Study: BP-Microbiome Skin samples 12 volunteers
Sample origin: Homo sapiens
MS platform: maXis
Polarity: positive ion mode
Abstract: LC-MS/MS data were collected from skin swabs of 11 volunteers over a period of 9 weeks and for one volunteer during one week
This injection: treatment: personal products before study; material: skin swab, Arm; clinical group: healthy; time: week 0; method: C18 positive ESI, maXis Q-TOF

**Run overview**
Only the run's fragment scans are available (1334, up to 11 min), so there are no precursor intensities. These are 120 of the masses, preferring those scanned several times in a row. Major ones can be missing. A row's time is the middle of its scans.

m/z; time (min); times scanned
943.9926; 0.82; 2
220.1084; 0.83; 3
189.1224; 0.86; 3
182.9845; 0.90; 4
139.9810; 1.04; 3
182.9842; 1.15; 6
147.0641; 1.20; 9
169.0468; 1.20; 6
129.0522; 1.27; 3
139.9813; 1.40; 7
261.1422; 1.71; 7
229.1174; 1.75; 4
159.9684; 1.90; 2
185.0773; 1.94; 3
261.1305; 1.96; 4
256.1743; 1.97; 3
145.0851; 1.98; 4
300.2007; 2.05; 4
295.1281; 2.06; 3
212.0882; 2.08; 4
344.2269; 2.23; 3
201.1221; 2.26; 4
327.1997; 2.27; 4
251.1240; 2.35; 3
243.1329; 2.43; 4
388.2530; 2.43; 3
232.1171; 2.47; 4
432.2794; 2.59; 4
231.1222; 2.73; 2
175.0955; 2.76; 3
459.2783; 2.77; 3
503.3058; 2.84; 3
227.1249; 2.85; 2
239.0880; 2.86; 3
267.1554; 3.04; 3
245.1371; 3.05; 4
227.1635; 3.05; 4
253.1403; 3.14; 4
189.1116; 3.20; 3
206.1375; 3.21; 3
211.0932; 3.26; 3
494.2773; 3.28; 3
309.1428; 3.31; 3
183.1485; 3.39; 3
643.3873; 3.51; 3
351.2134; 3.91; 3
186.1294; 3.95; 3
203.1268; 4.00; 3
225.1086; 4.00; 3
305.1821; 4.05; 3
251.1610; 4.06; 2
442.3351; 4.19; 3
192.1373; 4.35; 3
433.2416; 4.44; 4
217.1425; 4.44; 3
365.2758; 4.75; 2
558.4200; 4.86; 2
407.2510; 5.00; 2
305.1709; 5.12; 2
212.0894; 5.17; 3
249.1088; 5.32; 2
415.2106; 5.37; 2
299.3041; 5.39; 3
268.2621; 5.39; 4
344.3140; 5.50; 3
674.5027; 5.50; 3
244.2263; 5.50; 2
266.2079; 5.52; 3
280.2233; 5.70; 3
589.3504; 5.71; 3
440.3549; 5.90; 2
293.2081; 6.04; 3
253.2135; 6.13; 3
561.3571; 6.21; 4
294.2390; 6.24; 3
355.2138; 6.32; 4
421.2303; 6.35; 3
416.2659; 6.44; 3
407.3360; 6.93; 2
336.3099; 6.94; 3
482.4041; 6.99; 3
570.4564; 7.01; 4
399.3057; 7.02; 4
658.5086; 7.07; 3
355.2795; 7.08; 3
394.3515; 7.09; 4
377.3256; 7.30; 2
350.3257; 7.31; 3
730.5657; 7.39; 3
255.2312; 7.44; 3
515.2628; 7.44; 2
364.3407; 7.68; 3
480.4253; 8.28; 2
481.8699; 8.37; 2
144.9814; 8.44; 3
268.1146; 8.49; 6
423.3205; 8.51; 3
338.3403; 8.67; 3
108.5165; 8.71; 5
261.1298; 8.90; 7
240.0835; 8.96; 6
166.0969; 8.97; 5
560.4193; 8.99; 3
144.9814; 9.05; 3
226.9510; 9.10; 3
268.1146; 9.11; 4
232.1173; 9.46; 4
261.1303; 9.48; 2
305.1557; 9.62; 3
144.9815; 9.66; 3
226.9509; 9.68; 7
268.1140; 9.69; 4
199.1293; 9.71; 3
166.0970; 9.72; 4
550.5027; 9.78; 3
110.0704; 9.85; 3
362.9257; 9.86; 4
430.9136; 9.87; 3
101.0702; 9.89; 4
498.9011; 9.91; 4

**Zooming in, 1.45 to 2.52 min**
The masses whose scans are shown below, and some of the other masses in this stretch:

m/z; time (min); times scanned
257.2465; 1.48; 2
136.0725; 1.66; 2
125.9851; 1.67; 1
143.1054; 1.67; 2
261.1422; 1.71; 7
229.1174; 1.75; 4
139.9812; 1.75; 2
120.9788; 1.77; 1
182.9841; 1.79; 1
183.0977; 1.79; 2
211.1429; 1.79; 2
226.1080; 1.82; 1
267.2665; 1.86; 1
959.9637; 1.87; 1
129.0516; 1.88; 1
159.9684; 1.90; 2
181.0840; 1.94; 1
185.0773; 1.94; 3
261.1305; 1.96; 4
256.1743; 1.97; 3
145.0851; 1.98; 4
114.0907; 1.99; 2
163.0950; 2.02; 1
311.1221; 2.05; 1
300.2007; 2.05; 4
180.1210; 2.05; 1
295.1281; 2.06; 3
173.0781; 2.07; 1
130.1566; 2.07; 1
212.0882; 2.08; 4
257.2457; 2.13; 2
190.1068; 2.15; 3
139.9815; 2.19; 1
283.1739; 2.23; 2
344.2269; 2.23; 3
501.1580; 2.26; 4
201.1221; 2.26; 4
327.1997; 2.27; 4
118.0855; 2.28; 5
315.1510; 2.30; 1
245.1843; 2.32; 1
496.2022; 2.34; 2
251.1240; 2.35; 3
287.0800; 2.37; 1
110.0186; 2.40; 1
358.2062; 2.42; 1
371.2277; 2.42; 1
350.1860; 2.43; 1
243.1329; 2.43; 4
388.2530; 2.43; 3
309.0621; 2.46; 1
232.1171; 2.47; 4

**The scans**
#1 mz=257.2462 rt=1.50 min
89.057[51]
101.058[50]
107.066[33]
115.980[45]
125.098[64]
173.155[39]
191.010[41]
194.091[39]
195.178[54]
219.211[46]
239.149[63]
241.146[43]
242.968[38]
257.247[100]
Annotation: Ion formula probably C16H33O2+. A better scan would help confirm this. Much of the strong signal is not assigned to this ion.

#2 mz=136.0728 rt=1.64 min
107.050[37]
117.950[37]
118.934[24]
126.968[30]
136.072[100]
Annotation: Ion formula probably C6H11NNaO+. This ion alone may not settle the call.

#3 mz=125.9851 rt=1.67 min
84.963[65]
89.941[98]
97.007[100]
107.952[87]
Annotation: Reads as inorganic or metal-containing ion. A better scan would help confirm this. Estimated probability 0.63.

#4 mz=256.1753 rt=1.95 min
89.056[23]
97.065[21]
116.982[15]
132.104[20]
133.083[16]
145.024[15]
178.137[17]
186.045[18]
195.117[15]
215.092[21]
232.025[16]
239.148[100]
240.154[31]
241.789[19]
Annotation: The ion is C10H26NO6+. A better scan would help confirm this. Much of the strong signal is not assigned to this ion.

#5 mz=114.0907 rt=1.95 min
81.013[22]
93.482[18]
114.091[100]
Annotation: Ion formula probably C6H12NO+. A better scan would help confirm this.

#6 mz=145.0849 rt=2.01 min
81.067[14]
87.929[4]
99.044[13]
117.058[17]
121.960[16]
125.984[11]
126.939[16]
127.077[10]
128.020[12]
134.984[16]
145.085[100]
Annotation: Ion formula probably C7H13O3+. A better scan would help confirm this.

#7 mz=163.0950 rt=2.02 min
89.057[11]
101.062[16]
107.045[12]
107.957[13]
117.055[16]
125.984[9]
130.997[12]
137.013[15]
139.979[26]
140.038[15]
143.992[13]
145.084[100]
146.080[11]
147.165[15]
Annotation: Ion formula probably C7H15O4+. A better scan would help confirm this.

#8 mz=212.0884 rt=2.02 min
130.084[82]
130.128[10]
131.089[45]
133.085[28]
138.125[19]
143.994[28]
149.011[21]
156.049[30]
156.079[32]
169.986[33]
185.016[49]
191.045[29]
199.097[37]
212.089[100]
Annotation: Ion formula probably C8H15NNaO4+. This ion alone may not settle the call. Much of the strong signal is not assigned to this ion.

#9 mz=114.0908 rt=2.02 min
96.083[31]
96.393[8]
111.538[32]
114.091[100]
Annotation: The ion is C6H12NO+. A better scan would help confirm this.

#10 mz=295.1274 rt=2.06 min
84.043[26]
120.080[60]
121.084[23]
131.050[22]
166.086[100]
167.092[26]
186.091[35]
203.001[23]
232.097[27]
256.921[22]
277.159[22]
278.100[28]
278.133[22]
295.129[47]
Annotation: [M+H]+ of C14H18N2O5; best candidate, uncertain: Glutamylphenylalanine, NC(CCC(=O)NC(Cc1ccccc1)C(=O)O)C(=O)O.

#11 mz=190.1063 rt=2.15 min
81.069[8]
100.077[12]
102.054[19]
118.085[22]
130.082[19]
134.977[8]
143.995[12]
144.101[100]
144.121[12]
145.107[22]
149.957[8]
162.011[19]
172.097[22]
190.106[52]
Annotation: Ion formula probably C8H16NO4+. Estimated probability 0.82.
Annotated peaks: 81.069 = C6H9+ | 102.054 = C4H8NO2+ | 118.085 = C5H12NO2+ | 144.101 = C7H14NO2+ | 172.097 = C8H14NO3+ | 190.106 = C8H16NO4+ (precursor)

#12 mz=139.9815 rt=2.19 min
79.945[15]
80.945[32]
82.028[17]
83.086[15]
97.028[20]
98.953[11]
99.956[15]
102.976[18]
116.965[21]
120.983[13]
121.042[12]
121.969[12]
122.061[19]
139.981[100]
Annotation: Reads as inorganic or metal-containing ion. A better scan would help confirm this. Estimated probability 0.78.

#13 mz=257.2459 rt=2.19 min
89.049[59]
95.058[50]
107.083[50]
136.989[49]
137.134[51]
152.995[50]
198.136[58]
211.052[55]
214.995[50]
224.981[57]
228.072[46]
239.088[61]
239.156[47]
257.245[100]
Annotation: Ion formula probably C16H33O2+. A better scan would help confirm this. Much of the strong signal is not assigned to this ion.

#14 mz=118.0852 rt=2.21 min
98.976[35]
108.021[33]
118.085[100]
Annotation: Ion formula probably C5H12NO2+. A better scan would help confirm this.

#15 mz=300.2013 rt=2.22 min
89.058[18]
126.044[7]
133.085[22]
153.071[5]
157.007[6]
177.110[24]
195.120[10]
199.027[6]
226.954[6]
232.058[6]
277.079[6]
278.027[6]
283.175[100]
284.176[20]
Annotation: Ion formula probably C12H30NO7+. This ion alone may not settle the call. Estimated probability 0.89.
Annotated peaks: 89.058 = C4H9O2+ | 133.085 = C6H13O3+ | 283.175 = C12H27O7+

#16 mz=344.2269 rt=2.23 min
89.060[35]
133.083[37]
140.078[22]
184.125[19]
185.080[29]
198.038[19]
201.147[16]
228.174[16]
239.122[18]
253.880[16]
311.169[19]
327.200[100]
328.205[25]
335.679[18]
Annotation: The ion is C14H34NO8+. A better scan would help confirm this. Much of the strong signal is not assigned to this ion.

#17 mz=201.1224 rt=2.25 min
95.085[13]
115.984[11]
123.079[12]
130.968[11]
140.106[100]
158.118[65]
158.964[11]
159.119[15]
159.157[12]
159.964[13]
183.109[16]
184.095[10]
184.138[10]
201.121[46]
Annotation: Likely formula C9H16N2O3 ([M+H]+, ion C9H17N2O3+). A better scan would help confirm this. Estimated probability 0.82.
Annotated peaks: 95.085 = C7H11+ | 140.106 = C8H14NO+ | 158.118 = C8H16NO2+ | 184.095 = C9H14NO3+ | 201.121 = C9H17N2O3+ (precursor)

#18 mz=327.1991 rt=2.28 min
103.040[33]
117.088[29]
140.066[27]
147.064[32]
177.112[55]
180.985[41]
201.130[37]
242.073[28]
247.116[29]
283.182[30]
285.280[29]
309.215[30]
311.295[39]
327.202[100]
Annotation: Ion formula probably C14H31O8+. A better scan would help confirm this. Much of the strong signal is not assigned to this ion.

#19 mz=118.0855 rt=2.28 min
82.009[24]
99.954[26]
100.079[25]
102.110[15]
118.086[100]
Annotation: Ion formula probably C5H12NO2+. A better scan would help confirm this.

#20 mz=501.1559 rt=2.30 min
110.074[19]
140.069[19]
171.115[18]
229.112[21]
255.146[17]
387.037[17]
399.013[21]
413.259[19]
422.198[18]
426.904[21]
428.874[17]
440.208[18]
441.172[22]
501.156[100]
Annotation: Ion formula probably C20H30NaO13+. This ion alone may not settle the call. Much of the strong signal is not assigned to this ion.

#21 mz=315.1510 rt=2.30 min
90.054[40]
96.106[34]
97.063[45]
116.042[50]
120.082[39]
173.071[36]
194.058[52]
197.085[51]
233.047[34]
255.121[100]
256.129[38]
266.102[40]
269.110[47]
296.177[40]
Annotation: Losses from the precursor: C2H6O to 269.110. Small ions: 120.082 C8H10N+, 90.054 C3H8NO2+. Possible markers: 120.082 (phenylalanine immonium).

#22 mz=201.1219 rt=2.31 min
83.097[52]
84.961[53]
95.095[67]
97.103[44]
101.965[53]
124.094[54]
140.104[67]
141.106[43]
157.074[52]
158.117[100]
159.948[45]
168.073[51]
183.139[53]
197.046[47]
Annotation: The ion is C9H17N2O3+. A better scan would help confirm this. Much of the strong signal is not assigned to this ion.

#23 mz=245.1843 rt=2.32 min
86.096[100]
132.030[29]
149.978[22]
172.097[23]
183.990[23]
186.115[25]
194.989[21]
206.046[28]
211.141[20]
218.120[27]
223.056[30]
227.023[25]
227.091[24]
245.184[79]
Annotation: The ion is C12H25N2O3+. A better scan would help confirm this. Much of the strong signal is not assigned to this ion.

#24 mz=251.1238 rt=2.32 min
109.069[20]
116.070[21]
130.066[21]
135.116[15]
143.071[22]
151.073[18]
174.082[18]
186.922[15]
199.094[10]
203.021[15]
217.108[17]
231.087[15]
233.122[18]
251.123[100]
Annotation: Ion formula probably C12H20NaO4+. A better scan would help confirm this.

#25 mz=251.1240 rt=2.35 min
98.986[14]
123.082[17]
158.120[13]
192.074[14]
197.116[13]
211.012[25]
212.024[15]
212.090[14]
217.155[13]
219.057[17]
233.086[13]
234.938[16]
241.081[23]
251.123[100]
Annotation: Ion formula probably C12H20NaO4+. A better scan would help confirm this. Much of the strong signal is not assigned to this ion.

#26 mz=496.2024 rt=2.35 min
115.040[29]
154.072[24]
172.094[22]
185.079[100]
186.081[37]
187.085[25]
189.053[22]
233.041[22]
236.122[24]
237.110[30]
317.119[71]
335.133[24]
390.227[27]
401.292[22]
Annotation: Ion formula probably C20H34NO13+.

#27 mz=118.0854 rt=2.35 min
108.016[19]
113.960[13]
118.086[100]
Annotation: Ion formula probably C5H12NO2+.

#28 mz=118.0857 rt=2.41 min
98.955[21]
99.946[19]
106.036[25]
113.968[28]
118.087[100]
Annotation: The ion is C5H12NO2+. A better scan would help confirm this.

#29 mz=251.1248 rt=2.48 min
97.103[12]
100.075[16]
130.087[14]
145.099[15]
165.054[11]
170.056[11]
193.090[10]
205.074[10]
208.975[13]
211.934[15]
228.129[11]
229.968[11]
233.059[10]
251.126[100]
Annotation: Ion formula probably C12H20NaO4+. A better scan would help confirm this.

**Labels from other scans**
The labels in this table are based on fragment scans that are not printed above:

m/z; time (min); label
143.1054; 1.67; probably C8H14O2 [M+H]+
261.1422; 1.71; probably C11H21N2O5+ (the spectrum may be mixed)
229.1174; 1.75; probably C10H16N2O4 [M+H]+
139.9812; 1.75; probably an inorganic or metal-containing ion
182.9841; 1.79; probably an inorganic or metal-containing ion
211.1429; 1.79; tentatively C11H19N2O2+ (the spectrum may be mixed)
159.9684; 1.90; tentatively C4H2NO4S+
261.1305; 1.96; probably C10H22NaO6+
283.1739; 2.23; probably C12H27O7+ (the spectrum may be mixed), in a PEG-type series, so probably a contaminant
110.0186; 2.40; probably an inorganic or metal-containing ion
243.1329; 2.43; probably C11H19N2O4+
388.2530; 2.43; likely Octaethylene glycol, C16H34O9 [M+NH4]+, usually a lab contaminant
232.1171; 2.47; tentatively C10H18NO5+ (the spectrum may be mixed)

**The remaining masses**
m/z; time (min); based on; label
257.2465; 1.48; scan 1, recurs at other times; tentatively C16H33O2+ (the spectrum may be mixed) (perhaps background, or a peak's tail)
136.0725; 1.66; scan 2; tentatively C6H11NNaO+
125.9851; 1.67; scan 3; probably an inorganic or metal-containing ion
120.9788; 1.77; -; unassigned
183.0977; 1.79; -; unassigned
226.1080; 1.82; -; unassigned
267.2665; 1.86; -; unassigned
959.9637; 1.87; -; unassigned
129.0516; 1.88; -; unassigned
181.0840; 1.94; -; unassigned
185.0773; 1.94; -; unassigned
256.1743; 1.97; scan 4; probably C10H26NO6+ (the spectrum may be mixed), in a PEG-type series, so probably a contaminant
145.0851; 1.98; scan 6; tentatively C7H13O3+
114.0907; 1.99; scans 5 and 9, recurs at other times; tentatively C6H12NO+ (perhaps background, or a peak's tail)
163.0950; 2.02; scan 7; tentatively C7H15O4+
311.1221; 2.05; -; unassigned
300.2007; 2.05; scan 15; tentatively C12H30NO7+, in a PEG-type series, so probably a contaminant
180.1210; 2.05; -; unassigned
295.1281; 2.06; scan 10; tentatively Glutamylphenylalanine, C14H18N2O5 [M+H]+
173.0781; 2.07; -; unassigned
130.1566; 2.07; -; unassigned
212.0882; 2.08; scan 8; tentatively C8H15NNaO4+ (the spectrum may be mixed)
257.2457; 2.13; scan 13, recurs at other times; tentatively C16H33O2+ (the spectrum may be mixed) (perhaps background, or a peak's tail)
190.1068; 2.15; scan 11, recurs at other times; tentatively C8H16NO4+ (perhaps background, or a peak's tail)
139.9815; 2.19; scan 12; probably an inorganic or metal-containing ion
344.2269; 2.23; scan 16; probably C14H34NO8+ (the spectrum may be mixed), in a PEG-type series, so probably a contaminant
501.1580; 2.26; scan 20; tentatively C20H30NaO13+ (the spectrum may be mixed)
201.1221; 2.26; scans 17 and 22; probably C9H16N2O3 [M+H]+
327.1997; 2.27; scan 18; tentatively C14H31O8+ (the spectrum may be mixed), in a PEG-type series, so probably a contaminant
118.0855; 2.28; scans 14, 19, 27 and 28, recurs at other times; tentatively C5H12NO2+ (perhaps background, or a peak's tail)
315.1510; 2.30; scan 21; unassigned
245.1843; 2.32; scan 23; probably C12H25N2O3+ (the spectrum may be mixed)
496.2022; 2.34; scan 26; tentatively C20H34NO13+
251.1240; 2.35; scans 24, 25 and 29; tentatively C12H20NaO4+
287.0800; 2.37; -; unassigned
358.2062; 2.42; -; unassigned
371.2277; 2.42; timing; probably [M+H]+ of the molecule that gives 388.2530 (likely Octaethylene glycol), usually a lab contaminant
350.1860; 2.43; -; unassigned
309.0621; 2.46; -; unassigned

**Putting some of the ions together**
- At 2.43 min, 2 masses probably come from one molecule, likely Octaethylene glycol (C16H34O9), usually a lab contaminant: 388.2530 [M+NH4]+ and 371.2277 [M+H]+.